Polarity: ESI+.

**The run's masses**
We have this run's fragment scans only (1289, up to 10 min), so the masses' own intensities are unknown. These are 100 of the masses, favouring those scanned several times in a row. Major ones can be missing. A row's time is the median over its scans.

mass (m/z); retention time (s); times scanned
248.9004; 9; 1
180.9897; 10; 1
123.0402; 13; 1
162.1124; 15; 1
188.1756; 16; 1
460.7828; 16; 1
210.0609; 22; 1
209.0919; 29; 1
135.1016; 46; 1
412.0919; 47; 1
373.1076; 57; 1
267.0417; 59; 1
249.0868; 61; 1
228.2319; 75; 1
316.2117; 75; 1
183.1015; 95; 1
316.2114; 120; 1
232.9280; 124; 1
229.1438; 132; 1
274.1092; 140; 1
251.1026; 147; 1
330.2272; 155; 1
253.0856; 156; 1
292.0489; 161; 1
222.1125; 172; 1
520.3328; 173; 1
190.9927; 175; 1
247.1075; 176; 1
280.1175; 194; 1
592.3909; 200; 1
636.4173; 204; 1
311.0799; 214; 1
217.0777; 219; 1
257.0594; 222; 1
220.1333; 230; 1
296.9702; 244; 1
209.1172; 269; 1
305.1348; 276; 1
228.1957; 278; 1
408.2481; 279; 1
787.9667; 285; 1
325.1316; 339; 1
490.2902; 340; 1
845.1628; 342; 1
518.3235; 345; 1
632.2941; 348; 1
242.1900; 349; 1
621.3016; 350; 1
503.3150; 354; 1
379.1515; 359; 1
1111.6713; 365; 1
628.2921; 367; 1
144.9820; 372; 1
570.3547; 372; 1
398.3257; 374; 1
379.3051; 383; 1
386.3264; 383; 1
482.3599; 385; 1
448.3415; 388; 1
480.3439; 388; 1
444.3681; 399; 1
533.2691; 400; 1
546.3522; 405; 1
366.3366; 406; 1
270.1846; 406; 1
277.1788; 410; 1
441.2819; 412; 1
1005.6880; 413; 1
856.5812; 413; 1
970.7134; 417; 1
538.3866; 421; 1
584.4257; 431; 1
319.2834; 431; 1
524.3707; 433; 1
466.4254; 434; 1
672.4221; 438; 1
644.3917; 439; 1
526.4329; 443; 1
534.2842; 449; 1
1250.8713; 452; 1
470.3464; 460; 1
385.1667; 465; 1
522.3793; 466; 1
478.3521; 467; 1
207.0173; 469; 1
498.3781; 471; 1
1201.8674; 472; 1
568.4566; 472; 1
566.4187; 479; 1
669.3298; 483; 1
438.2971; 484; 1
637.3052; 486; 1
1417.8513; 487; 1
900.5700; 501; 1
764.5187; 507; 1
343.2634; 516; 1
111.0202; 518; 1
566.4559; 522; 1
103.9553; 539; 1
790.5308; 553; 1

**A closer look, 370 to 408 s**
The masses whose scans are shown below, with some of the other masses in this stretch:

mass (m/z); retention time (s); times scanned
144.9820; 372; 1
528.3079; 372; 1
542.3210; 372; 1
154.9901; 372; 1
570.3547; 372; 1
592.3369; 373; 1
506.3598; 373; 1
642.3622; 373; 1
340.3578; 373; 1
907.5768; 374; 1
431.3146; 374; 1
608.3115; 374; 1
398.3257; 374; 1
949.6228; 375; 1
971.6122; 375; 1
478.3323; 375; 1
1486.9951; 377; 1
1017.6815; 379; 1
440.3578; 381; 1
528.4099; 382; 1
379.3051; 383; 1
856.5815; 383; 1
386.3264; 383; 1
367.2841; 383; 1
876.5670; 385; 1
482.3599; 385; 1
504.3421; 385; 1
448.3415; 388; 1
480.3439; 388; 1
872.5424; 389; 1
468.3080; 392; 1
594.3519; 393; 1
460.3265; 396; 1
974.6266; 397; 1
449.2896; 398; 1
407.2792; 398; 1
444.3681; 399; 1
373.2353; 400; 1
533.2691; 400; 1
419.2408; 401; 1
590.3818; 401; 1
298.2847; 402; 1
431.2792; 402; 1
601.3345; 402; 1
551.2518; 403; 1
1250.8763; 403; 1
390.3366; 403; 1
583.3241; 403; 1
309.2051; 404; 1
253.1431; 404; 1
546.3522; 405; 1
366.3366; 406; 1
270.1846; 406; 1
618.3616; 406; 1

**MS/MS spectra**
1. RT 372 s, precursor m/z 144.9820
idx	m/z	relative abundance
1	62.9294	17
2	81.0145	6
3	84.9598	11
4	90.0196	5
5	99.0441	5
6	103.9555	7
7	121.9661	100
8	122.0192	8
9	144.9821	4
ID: Reads as inorganic or metal-containing ion.

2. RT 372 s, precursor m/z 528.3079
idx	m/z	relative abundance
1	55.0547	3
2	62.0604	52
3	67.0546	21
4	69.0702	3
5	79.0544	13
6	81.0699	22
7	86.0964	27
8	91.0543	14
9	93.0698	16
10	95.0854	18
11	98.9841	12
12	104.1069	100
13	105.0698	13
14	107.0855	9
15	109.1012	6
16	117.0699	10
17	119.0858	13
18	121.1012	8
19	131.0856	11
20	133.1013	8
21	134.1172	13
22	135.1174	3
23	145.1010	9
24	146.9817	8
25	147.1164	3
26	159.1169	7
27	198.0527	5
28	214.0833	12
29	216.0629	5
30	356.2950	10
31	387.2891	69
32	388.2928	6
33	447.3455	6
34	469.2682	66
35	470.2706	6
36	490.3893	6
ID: Tentatively the lipid LPE 22:5 (C27H46NO7P, [M+H]+).
Peaks:
62.0604 = C2H8NO+
67.0546 = C5H7+
79.0544 = C6H7+
81.0699 = C6H9+
86.0964 = C5H12N+
91.0543 = C7H7+
93.0698 = C7H9+
95.0854 = C7H11+
98.9841 = H4O4P+
104.1069 = C5H14NO+
105.0698 = C8H9+
107.0855 = C8H11+
109.1012 = C8H13+
117.0699 = C9H9+
119.0858 = C9H11+
121.1012 = C9H13+
131.0856 = C10H11+
133.1013 = C10H13+
134.1172 = C6H16NO2+
145.1010 = C11H13+
159.1169 = C12H15+
198.0527 = C5H13NO5P+
214.0833 = C6H17NO5P+
216.0629 = C5H15NO6P+
356.2950 = C24H38NO+
387.2891 = C25H39O3+

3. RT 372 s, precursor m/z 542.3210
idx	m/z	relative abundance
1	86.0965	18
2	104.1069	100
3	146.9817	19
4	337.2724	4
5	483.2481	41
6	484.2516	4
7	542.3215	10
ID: C26H50NNaO7P+; most likely C26H50NO7P as [M+Na]+. No structure assigned.
Peaks:
86.0965 = C5H12N+
104.1069 = C5H14NO+
146.9817 = C2H5NaO4P+
483.2481 = C23H41NaO7P+ loss of C3H9N
542.3215 = C26H50NNaO7P+ precursor

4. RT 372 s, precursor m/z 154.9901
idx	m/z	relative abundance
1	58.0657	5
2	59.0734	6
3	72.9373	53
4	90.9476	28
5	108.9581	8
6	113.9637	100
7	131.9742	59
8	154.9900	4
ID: Reads as inorganic or metal-containing ion.

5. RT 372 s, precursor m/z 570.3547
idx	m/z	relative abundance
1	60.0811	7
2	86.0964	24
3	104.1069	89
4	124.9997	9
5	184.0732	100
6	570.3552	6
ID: Lipid: LPC 22:5 (C30H52NO7P, [M+H]+). Double-bond position and branching are not determined.
Peaks:
60.0811 = C3H10N+
86.0964 = C5H12N+
104.1069 = C5H14NO+
124.9997 = C2H6O4P+
184.0732 = C5H15NO4P+
570.3552 = C30H53NO7P+ precursor

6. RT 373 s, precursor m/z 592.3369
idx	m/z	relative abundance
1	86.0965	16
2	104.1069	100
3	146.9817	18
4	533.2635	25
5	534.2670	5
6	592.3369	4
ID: Comes out with scan 5, and the two masses fit one molecule, C30H52NO7P, as [M+H]+ there and [M+Na]+ here. Tentatively the lipid LPC 22:5 (C30H52NO7P, [M+Na]+).
Peaks:
86.0965 = C5H12N+
104.1069 = C5H14NO+
146.9817 = C2H5NaO4P+
533.2635 = C27H43NaO7P+ loss of C3H9N
592.3369 = C30H52NNaO7P+ precursor

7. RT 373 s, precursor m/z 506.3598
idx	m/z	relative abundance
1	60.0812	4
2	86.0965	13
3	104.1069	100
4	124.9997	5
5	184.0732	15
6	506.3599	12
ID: Likely the lipid LPC O-18:2 (C26H52NO6P, [M+H]+).
Peaks:
60.0812 = C3H10N+
86.0965 = C5H12N+
104.1069 = C5H14NO+
124.9997 = C2H6O4P+
184.0732 = C5H15NO4P+
506.3599 = C26H53NO6P+ precursor

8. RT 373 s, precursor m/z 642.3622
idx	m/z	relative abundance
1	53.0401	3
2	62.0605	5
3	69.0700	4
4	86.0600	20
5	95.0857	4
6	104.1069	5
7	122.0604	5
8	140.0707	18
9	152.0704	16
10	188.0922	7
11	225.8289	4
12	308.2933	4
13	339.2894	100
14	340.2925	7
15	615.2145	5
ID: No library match. Ranked ion formulas (unconfirmed): C36H52NO9+ 0.32. Small ions: 152.0704 C8H10NO2+, 140.0707 C7H10NO2+, 122.0604 C7H8NO+, 86.0600 C4H8NO+.

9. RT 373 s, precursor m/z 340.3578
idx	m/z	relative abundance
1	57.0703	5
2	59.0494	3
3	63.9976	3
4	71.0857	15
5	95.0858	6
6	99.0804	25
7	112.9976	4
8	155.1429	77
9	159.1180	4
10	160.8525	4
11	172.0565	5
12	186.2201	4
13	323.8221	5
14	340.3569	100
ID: Composition C22H46NO+; not identified further.
Peaks:
57.0703 = C4H9+
59.0494 = C3H7O+
71.0857 = C5H11+
95.0858 = C7H11+
99.0804 = C6H11O+
155.1429 = C10H19O+
340.3569 = C22H46NO+ precursor

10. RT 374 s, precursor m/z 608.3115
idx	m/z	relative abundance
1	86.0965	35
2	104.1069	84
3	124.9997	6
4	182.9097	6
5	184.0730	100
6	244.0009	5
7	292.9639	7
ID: Comes out with scan 5, and together they fit one molecule, C30H52NO7P, as [M+H]+ there and [M+K]+ here. Likely the lipid LPC 22:5 (C30H52NO7P, [M+K]+). Another ion of the same compound would help confirm this.
Peaks:
86.0965 = C5H12N+
104.1069 = C5H14NO+

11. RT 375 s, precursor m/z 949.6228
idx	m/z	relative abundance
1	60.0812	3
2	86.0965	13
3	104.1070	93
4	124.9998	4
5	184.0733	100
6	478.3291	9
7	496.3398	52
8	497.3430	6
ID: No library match. Formula: undetermined. Small ions: 104.1070 C5H14NO+, 86.0965 C5H12N+. Commonly read as 104.1070 (choline), though other structures fit.

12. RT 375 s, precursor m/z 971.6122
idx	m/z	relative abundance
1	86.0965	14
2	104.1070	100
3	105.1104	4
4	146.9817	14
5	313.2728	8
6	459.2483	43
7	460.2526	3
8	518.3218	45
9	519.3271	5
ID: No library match. Formula: undetermined. Small ions: 104.1070 C5H14NO+, 86.0965 C5H12N+. Commonly read as 104.1070 (choline), though other structures fit.

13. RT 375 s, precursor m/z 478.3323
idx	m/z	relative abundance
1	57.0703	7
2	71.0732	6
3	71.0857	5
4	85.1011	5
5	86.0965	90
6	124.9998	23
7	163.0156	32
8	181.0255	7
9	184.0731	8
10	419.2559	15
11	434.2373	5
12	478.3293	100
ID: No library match. Formula: undetermined. Small ions: 86.0965 C5H12N+, 85.1011 C6H13+, 71.0857 C5H11+, 57.0703 C4H9+.

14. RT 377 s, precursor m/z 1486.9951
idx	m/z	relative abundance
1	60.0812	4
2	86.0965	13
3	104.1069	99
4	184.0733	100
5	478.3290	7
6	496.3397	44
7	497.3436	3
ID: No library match. Formula: undetermined. Small ions: 104.1069 C5H14NO+, 86.0965 C5H12N+. Commonly read as 104.1069 (choline), though other structures fit.

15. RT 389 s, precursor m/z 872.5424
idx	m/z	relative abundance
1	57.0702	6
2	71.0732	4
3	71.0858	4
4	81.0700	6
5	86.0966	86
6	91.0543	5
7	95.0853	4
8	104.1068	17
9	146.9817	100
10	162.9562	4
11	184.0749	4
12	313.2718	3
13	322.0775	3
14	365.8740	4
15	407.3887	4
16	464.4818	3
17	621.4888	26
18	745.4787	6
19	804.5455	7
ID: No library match. Formula: undetermined. Small ions: 104.1068 C5H14NO+, 91.0543 C7H7+, 86.0966 C5H12N+, 81.0700 C6H9+, 57.0702 C4H9+. Commonly read as 104.1068 (choline), though other structures fit.

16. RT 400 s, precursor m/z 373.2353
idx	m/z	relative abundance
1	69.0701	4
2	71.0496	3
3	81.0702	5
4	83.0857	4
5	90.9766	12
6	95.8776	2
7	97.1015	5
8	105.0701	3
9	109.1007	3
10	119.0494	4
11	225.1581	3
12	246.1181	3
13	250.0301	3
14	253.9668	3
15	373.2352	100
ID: Best ion formula, uncertain: C21H34NaO4+. Another ion of the same compound would help confirm this.
Peaks:
69.0701 = C5H9+
71.0496 = C4H7O+
81.0702 = C6H9+
83.0857 = C6H11+
97.1015 = C7H13+
105.0701 = C8H9+
109.1007 = C8H13+
119.0494 = C8H7O+
373.2352 = C21H34NaO4+ precursor

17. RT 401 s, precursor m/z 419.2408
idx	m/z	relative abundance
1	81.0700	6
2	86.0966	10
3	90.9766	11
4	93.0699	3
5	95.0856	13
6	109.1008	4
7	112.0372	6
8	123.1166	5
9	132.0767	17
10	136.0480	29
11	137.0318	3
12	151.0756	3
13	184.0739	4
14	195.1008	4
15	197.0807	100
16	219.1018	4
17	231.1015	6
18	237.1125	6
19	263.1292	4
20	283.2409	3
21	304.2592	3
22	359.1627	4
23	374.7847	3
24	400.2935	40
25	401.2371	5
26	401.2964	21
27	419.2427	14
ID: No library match. Formula: undetermined. Small ions: 95.0856 C7H11+, 86.0966 C5H12N+, 81.0700 C6H9+.

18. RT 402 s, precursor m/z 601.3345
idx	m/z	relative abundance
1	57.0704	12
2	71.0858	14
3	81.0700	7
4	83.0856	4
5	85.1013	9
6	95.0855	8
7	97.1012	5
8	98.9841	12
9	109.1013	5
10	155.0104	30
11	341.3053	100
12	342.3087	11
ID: Likely the lipid LPI 18:0 (C27H53O12P, [M+H]+).
Peaks:
57.0704 = C4H9+
71.0858 = C5H11+
81.0700 = C6H9+
83.0856 = C6H11+
85.1013 = C6H13+
95.0855 = C7H11+
97.1012 = C7H13+
98.9841 = H4O4P+
109.1013 = C8H13+
155.0104 = C3H8O5P+
341.3053 = C21H41O3+

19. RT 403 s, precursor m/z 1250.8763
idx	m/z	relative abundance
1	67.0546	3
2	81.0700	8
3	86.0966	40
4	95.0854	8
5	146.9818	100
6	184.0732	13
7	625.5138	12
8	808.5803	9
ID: Best ion formula, uncertain: C66H124NO20+. Another ion of the same compound would help confirm this. Much of the strong signal is not assigned to this ion.

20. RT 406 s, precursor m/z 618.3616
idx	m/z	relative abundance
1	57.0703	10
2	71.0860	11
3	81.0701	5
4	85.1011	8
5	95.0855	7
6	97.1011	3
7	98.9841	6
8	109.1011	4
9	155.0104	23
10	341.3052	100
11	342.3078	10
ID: Appears at about the same time as scan 18, and the two masses fit one molecule, C27H53O12P, as [M+H]+ there and [M+NH4]+ here. Likely the lipid LPI 18:0 (C27H53O12P, [M+NH4]+).
Peaks:
57.0703 = C4H9+
71.0860 = C5H11+
81.0701 = C6H9+
85.1011 = C6H13+
95.0855 = C7H11+
98.9841 = H4O4P+
155.0104 = C3H8O5P+
341.3052 = C21H41O3+

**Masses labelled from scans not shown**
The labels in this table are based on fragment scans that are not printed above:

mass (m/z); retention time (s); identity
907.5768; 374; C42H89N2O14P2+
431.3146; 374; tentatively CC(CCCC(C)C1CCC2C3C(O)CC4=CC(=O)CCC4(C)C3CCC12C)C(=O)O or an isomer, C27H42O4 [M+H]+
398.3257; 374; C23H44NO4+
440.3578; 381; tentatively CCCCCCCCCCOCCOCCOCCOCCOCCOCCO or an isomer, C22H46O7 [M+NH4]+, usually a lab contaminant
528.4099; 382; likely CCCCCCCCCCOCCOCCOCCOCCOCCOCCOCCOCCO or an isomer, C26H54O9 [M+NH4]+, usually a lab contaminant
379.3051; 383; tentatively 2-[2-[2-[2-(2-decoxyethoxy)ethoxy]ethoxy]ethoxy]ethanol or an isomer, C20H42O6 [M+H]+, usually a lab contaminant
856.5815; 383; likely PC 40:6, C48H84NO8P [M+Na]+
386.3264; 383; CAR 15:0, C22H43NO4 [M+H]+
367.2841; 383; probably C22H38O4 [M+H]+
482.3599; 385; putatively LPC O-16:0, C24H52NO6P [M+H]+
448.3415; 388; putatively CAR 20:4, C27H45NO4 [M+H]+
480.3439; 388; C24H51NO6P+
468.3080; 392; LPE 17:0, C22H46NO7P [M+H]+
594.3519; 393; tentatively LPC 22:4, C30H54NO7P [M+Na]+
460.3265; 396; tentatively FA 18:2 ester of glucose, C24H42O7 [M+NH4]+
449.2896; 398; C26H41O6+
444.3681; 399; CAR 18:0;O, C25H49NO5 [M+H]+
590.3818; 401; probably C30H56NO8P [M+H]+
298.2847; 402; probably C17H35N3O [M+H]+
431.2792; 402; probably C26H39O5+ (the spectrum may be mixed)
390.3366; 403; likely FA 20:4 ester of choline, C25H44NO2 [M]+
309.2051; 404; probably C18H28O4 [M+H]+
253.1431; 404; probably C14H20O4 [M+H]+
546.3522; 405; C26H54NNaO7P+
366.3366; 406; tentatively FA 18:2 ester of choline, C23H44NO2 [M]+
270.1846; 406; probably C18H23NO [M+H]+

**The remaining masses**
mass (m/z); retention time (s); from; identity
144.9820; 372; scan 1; probably an inorganic or metal-containing ion
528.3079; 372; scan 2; tentatively LPE 22:5, C27H46NO7P [M+H]+
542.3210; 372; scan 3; probably C26H50NO7P [M+Na]+
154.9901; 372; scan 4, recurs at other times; probably an inorganic or metal-containing ion (perhaps background, or a peak's tail)
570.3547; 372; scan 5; LPC 22:5, C30H52NO7P [M+H]+
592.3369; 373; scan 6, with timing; probably [M+Na]+ of the molecule that gives 570.3547 (LPC 22:5)
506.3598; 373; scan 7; likely LPC O-18:2, C26H52NO6P [M+H]+
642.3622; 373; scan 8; unknown
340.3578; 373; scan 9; C22H46NO+
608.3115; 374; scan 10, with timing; probably [M+K]+ of the molecule that gives 570.3547 (LPC 22:5)
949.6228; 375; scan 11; unknown
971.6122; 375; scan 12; unknown
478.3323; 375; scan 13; unknown
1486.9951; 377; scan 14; unknown
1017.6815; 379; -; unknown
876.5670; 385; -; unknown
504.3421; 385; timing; probably [M+Na]+ of the molecule that gives 482.3599 (putatively LPC O-16:0)
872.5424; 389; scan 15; unknown
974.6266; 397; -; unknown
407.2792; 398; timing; probably [M+H-2H2O]+ of the molecule that gives 460.3265 (tentatively FA 18:2 ester of glucose)
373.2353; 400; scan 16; tentatively C21H34NaO4+
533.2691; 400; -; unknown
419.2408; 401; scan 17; unknown
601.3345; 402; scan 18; likely LPI 18:0, C27H53O12P [M+H]+
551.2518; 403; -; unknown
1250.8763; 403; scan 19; tentatively C66H124NO20+ (the spectrum may be mixed)
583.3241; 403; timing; probably [M+H-H2O]+ of the molecule that gives 601.3345 (likely LPI 18:0)
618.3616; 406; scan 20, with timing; probably [M+NH4]+ of the molecule that gives 601.3345 (likely LPI 18:0)

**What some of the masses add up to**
- At 372 s, 3 masses probably come from one molecule, LPC 22:5 (C30H52NO7P): 570.3547 [M+H]+, 592.3369 [M+Na]+ and 608.3115 [M+K]+.
- At 385 s, 2 masses probably come from one molecule, putatively LPC O-16:0 (C24H52NO6P): 482.3599 [M+H]+ and 504.3421 [M+Na]+.
- At 396 s, 2 masses probably come from one molecule, tentatively FA 18:2 ester of glucose (C24H42O7): 460.3265 [M+NH4]+ and 407.2792 [M+H-2H2O]+.
- At 402 s, 3 masses probably come from one molecule, likely LPI 18:0 (C27H53O12P): 601.3345 [M+H]+, 618.3616 [M+NH4]+ and 583.3241 [M+H-H2O]+.